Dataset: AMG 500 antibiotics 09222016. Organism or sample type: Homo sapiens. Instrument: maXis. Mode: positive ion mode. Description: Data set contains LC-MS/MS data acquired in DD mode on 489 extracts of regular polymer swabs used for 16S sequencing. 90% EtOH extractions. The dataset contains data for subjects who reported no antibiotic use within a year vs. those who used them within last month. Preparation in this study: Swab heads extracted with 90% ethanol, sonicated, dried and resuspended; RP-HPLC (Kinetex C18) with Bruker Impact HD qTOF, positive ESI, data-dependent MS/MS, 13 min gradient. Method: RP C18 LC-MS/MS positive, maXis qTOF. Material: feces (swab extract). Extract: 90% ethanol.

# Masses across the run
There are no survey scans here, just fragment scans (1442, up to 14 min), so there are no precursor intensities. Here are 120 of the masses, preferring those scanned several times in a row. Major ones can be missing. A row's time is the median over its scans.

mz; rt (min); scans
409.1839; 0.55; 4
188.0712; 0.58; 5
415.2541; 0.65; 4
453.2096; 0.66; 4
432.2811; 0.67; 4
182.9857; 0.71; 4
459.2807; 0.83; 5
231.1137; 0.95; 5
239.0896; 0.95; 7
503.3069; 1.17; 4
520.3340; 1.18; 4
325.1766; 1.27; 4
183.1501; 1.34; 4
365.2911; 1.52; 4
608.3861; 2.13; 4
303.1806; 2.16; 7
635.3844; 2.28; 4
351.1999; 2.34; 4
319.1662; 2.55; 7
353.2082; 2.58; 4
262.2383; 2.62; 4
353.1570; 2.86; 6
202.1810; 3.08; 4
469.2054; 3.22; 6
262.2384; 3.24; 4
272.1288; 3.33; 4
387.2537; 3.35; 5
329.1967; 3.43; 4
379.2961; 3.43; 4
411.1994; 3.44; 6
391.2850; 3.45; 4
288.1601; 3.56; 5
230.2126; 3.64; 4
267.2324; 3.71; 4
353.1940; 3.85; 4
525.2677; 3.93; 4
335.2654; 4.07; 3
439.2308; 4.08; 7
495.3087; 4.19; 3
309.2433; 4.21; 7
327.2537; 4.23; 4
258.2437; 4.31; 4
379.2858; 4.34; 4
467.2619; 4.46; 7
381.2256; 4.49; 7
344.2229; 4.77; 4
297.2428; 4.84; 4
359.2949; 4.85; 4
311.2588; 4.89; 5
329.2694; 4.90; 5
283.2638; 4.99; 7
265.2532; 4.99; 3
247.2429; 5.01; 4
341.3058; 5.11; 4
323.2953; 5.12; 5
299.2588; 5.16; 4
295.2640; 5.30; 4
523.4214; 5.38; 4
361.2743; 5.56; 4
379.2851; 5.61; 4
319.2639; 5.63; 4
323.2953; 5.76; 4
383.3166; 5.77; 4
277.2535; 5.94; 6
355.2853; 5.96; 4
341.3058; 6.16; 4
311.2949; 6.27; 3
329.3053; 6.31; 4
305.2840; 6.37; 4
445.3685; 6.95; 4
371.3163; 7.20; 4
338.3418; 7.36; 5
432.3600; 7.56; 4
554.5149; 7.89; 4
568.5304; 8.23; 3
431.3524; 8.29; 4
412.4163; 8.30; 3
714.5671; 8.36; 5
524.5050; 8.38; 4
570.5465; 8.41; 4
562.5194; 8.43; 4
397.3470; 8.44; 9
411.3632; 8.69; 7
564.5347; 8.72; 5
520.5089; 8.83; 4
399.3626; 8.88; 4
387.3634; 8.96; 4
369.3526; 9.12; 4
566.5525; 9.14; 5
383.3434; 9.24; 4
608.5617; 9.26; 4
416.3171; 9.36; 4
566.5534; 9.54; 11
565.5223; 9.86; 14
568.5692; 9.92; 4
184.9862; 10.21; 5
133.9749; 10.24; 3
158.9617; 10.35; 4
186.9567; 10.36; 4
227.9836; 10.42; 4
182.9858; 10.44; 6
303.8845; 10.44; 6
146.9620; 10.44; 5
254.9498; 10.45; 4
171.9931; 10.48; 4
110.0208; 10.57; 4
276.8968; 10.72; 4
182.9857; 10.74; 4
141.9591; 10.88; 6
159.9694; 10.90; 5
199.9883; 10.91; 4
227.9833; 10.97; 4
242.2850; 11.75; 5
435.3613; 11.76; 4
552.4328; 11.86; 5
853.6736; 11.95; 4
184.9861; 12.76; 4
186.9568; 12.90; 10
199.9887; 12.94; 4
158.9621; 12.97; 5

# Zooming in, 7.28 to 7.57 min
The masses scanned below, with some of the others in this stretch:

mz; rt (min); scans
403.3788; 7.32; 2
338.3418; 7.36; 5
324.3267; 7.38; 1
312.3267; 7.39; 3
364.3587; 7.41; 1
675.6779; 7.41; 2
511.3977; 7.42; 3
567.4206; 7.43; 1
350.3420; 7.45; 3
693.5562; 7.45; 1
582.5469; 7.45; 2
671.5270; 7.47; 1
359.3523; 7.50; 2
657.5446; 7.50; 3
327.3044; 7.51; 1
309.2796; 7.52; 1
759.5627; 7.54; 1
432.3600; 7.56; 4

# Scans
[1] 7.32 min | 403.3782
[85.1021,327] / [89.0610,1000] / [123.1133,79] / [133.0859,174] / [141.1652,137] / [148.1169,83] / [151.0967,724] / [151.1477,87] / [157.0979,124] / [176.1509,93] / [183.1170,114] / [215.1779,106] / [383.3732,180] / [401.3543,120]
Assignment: Likely formula C24H50O4 ([M+H]+, ion C24H51O4+). Estimated probability 0.91. Likely class: Organooxygen compounds.
Peaks: m/z 85.1021 C6H13+ | m/z 141.1652 C10H21+ | m/z 151.0967 C6H15O4+ | m/z 151.1477 C11H19+
Possible structures for C24H50O4 [M+H]+ (probability): 2-[2-(2-octadecoxyethoxy)ethoxy]ethanol, CCCCCCCCCCCCCCCCCCOCCOCCOCCO (0.38) | 1-[2-[2-(2-nonoxyethoxy)ethoxy]ethoxy]nonane, CCCCCCCCCOCCOCCOCCOCCCCCCCCC (0.03) | 1-[2-[2-(2-octoxyethoxy)ethoxy]ethoxy]decane, CCCCCCCCCCOCCOCCOCCOCCCCCCCC (0.03) | 1-[2-[2-(2-hexoxyethoxy)ethoxy]ethoxy]dodecane, CCCCCCCCCCCCOCCOCCOCCOCCCCCC (0.03) | other (0.53)

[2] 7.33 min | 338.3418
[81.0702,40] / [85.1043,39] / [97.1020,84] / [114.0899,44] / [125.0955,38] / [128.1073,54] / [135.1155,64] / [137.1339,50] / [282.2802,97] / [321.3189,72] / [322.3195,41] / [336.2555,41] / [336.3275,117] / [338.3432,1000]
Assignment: Composition C22H44NO+; not identified further.

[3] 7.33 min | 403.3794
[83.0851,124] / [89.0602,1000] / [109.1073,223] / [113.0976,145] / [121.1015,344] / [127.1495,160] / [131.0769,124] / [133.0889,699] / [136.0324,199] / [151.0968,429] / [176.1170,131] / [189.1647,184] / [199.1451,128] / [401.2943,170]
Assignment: Ion formula probably C24H51O4+.

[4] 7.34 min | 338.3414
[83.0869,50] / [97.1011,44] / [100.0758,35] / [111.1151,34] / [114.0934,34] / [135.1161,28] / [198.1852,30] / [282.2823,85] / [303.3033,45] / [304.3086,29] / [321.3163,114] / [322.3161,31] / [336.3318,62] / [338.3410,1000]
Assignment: A weak lead: FA 22:1 amide, C22H43NO, [M+H]+.

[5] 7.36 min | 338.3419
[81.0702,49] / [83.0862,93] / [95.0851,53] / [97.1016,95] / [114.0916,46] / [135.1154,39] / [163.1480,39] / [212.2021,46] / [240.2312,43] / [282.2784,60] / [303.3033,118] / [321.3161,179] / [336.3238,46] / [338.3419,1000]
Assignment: A weak lead: FA 22:1 amide, C22H43NO, [M+H]+. Estimated probability 0.50.
Peaks: m/z 81.0702 C6H9+ | m/z 83.0862 C6H11+ | m/z 95.0851 C7H11+ | m/z 97.1016 C7H13+ | m/z 114.0916 C6H12NO+ | m/z 163.1480 C12H19+ | m/z 212.2021 C13H26NO+ | m/z 282.2784 C18H36NO+ | m/z 321.3161 C22H41O+ | m/z 338.3419 C22H44NO+ precursor

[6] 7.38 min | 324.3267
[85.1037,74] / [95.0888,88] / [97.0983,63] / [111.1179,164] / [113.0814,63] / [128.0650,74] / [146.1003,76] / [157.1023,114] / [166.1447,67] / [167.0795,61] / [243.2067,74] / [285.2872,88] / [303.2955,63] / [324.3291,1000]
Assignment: Ion formula probably C21H42NO+.

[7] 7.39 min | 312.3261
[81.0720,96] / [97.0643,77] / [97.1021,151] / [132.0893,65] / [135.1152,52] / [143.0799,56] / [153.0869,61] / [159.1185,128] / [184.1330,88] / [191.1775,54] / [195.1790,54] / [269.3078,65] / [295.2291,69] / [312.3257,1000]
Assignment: Ion formula probably C20H42NO+. A better scan would help confirm this.

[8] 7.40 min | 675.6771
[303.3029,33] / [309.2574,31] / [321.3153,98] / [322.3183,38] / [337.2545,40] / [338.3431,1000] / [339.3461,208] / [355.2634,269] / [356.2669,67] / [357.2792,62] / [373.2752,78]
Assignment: Comes out with scan 4, and the two masses fit one molecule, C22H43NO, as [M+H]+ there and [2M+H]+ here. So this ion is probably C44H87N2O2+.
Peaks: m/z 321.3153 C22H41O+ | m/z 338.3431 C22H44NO+

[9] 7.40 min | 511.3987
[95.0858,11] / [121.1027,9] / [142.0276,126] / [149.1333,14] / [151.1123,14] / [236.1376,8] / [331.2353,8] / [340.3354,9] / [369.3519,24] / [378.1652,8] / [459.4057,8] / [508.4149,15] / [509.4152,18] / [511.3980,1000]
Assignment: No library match. No confident formula. Fragments with one fitting formula: 149.1333 C11H17+, 95.0858 C7H11+.

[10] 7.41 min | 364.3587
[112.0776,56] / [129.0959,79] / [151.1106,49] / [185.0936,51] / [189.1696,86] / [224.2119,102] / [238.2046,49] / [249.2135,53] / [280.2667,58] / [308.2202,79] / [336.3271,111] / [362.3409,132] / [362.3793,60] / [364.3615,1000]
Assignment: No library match. No confident formula. Neutral losses: C2H4 to 336.3271.

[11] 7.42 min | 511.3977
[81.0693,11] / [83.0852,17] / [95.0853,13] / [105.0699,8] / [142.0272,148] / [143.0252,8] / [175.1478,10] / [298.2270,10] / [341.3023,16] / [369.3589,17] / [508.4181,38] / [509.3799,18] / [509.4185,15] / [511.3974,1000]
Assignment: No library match. No confident formula. Fragments with one fitting formula: 105.0699 C8H9+, 95.0853 C7H11+, 83.0852 C6H11+, 81.0693 C6H9+.

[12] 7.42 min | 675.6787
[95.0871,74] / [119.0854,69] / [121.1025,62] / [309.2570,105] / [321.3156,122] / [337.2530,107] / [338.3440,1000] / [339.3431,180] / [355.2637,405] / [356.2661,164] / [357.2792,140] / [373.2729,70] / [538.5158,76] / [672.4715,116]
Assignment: Elutes with scan 4, and together they fit one molecule, C22H43NO, as [M+H]+ there and [2M+H]+ here. So this ion is probably C44H87N2O2+.
Peaks: m/z 119.0854 C9H11+ | m/z 121.1025 C9H13+ | m/z 309.2570 C23H33+ | m/z 321.3156 C22H41O+ | m/z 338.3440 C22H44NO+

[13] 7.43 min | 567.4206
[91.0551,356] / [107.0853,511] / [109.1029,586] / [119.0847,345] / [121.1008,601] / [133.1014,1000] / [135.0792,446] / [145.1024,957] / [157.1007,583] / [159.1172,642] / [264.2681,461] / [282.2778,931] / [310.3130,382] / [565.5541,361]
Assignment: Ion formula probably C40H55O2+.

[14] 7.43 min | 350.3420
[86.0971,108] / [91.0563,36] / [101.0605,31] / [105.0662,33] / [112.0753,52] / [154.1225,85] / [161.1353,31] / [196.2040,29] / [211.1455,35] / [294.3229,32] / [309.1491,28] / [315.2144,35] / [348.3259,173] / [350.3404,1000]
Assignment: Ion formula probably C23H44NO+.

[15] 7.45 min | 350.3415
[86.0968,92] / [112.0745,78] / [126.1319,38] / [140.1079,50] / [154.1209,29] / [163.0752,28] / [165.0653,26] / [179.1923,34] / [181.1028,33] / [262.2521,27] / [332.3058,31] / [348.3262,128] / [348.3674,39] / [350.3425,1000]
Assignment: Ion formula probably C23H44NO+. A better scan would help confirm this.

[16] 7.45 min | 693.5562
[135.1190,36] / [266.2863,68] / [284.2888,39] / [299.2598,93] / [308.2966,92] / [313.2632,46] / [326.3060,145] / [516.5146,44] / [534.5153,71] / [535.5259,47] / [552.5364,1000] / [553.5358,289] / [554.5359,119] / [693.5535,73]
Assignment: Likely the lipid PE-Cer 35:0;O3 (C37H77N2O7P, [M+H]+). Estimated probability 0.87.
Peaks: m/z 266.2863 C18H36N+ | m/z 299.2598 C18H35O3+ | m/z 308.2966 C20H38NO+ | m/z 313.2632 C21H33N2+ | m/z 326.3060 C20H40NO2+ | m/z 516.5146 C35H66NO+ | m/z 552.5364 C35H70NO3+ | m/z 693.5535 C37H78N2O7P+ precursor

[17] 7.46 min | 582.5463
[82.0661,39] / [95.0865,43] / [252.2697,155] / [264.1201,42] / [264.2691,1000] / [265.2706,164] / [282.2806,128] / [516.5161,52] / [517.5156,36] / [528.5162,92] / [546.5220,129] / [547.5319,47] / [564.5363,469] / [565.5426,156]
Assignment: Likely formula C36H71NO4 ([M+H]+, ion C36H72NO4+). Estimated probability 0.97. Likely class: Sphingolipids.
Peaks: m/z 95.0865 C7H11+ | m/z 252.2697 C17H34N+ | m/z 264.2691 C18H34N+ | m/z 282.2806 C18H36NO+ | m/z 516.5161 C35H66NO+ | m/z 528.5162 C36H66NO+ | m/z 564.5363 C36H70NO3+

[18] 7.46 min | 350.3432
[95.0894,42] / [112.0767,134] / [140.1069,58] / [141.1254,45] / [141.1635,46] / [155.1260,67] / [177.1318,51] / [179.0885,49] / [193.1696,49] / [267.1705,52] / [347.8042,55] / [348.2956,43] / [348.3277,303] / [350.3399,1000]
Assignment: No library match. Tentative formulas, best first: C23H44NO+, score 0.47. Fragments with one fitting formula: 141.1635 C10H21+, 112.0767 C6H10NO+.

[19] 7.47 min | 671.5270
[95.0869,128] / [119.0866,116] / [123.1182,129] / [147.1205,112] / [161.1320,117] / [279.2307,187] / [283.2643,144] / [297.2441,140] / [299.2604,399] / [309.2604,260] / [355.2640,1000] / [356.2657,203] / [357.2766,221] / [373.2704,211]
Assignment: Likely formula C42H70O6 ([M+H]+, ion C42H71O6+). Estimated probability 0.92. Likely class: Steroids and steroid derivatives.
Peaks: m/z 119.0866 C9H11+ | m/z 161.1320 C12H17+ | m/z 283.2643 C18H35O2+ | m/z 297.2441 C18H33O3+ | m/z 299.2604 C18H35O3+ | m/z 309.2604 C23H33+ | m/z 355.2640 C24H35O2+

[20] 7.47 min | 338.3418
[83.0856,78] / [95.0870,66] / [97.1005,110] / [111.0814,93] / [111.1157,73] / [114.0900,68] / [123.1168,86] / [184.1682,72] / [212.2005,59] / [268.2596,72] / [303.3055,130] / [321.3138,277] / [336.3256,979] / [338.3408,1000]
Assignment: Composition C22H44NO+; not identified further.

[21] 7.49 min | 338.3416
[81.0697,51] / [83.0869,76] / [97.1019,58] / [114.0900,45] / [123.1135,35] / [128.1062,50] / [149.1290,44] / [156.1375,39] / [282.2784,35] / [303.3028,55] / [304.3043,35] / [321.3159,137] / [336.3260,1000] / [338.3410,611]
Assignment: Composition C22H44NO+; not identified further.

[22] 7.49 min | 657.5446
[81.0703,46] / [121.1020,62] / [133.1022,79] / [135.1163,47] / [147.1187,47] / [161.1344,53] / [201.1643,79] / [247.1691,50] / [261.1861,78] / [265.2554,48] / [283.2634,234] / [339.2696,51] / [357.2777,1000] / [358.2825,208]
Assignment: Likely formula C42H72O5 ([M+H]+, ion C42H73O5+). Estimated probability 0.81. Likely class: Steroids and steroid derivatives.
Peaks: m/z 81.0703 C6H9+ | m/z 121.1020 C9H13+ | m/z 133.1022 C10H13+ | m/z 135.1163 C10H15+ | m/z 201.1643 C15H21+ | m/z 247.1691 C16H23O2+ | m/z 261.1861 C17H25O2+ | m/z 283.2634 C18H35O2+ | m/z 339.2696 C24H35O+ | m/z 357.2777 C24H37O2+

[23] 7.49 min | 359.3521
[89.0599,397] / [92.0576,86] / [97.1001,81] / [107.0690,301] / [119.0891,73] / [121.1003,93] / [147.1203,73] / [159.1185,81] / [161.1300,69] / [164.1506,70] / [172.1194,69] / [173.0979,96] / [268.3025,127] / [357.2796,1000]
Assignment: Composition C22H47O3+; not identified further. A better scan would help confirm this. Some main peaks are unassigned, so the spectrum may be mixed.

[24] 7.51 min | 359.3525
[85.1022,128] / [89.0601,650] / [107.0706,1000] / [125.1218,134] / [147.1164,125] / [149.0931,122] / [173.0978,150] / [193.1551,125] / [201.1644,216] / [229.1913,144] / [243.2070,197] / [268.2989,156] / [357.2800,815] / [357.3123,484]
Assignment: Ion formula probably C22H47O3+.

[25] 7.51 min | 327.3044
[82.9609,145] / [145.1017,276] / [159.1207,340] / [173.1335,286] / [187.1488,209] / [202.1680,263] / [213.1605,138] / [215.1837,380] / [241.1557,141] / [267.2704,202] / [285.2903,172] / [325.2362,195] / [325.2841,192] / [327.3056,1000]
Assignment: Ion formula probably C24H39+. A better scan would help confirm this. Some main peaks are unassigned, so the spectrum may be mixed.

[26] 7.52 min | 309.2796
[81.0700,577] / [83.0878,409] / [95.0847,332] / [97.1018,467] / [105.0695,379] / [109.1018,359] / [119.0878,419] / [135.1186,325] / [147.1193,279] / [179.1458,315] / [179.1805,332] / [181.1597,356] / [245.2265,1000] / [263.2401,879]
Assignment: Composition C20H37O2+; not identified further. A better scan would help confirm this. Some main peaks are unassigned, so the spectrum may be mixed.

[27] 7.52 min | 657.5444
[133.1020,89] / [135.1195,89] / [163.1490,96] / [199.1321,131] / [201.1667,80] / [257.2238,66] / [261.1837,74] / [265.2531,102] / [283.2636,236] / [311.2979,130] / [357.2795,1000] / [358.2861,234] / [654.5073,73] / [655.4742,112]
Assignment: Likely formula C42H72O5 ([M+H]+, ion C42H73O5+). Estimated probability 0.89. Likely class: Steroids and steroid derivatives.
Peaks: m/z 133.1020 C10H13+ | m/z 163.1490 C12H19+ | m/z 265.2531 C18H33O+ | m/z 283.2636 C18H35O2+ | m/z 357.2795 C24H37O2+ | m/z 358.2861 C24H38O2+•
Possible structures for C42H72O5 [M+H]+ (probability): CCCCCCCCC=CCCCCCCCC(=O)OC1CCC2(C)C(C1)CC(O)C1C2CCC2(C)C(C(C)CCC(=O)O)CCC12 (in silico) (0.13) | CCCCCCCCC=CCCCCCCCC(=O)OC1CCC2(C)C(CCC3C2CC(O)C2(C)C(C(C)CCC(=O)O)CCC32)C1 (0.08) | CCCCCCCCC=CCCCCCCCC(=O)OC1CC2CC(O)CCC2(C)C2CCC3(C)C(C(C)CCC(=O)O)CCC3C12 (0.05) | other (0.74)

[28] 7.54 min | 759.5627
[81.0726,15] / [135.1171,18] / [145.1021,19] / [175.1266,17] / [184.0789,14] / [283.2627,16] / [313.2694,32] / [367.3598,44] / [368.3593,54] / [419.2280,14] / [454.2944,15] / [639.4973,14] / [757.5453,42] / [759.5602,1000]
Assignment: Ion formula probably C40H80NaO11+. Another ion of the same compound would help confirm this.

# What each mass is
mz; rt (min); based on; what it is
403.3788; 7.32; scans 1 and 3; probably C24H50O4 [M+H]+
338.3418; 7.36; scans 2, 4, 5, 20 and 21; tentatively FA 22:1 amide, C22H43NO [M+H]+, usually a lab contaminant
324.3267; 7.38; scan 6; tentatively C21H42NO+
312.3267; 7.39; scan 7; tentatively C20H42NO+
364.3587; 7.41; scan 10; unlabelled
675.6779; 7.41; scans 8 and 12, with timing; probably [2M+H]+ of the molecule that gives 338.3418 (tentatively FA 22:1 amide), usually a lab contaminant
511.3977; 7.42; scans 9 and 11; unlabelled
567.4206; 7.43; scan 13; tentatively C40H55O2+
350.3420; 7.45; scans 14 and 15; tentatively C23H44NO+
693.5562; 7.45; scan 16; likely PE-Cer 35:0;O3, C37H77N2O7P [M+H]+
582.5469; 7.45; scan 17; probably C36H71NO4 [M+H]+
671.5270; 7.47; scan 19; probably C42H70O6 [M+H]+
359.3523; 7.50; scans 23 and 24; probably C22H47O3+ (the spectrum may be mixed)
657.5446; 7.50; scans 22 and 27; probably C42H72O5 [M+H]+
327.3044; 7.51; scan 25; tentatively C24H39+ (the spectrum may be mixed)
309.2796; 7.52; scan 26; probably C20H37O2+ (the spectrum may be mixed)
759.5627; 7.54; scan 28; tentatively C40H80NaO11+
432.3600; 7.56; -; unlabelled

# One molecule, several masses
- At 7.36 min, 2 masses probably come from one molecule, tentatively FA 22:1 amide (C22H43NO), usually a lab contaminant: 338.3418 [M+H]+ and 675.6779 [2M+H]+.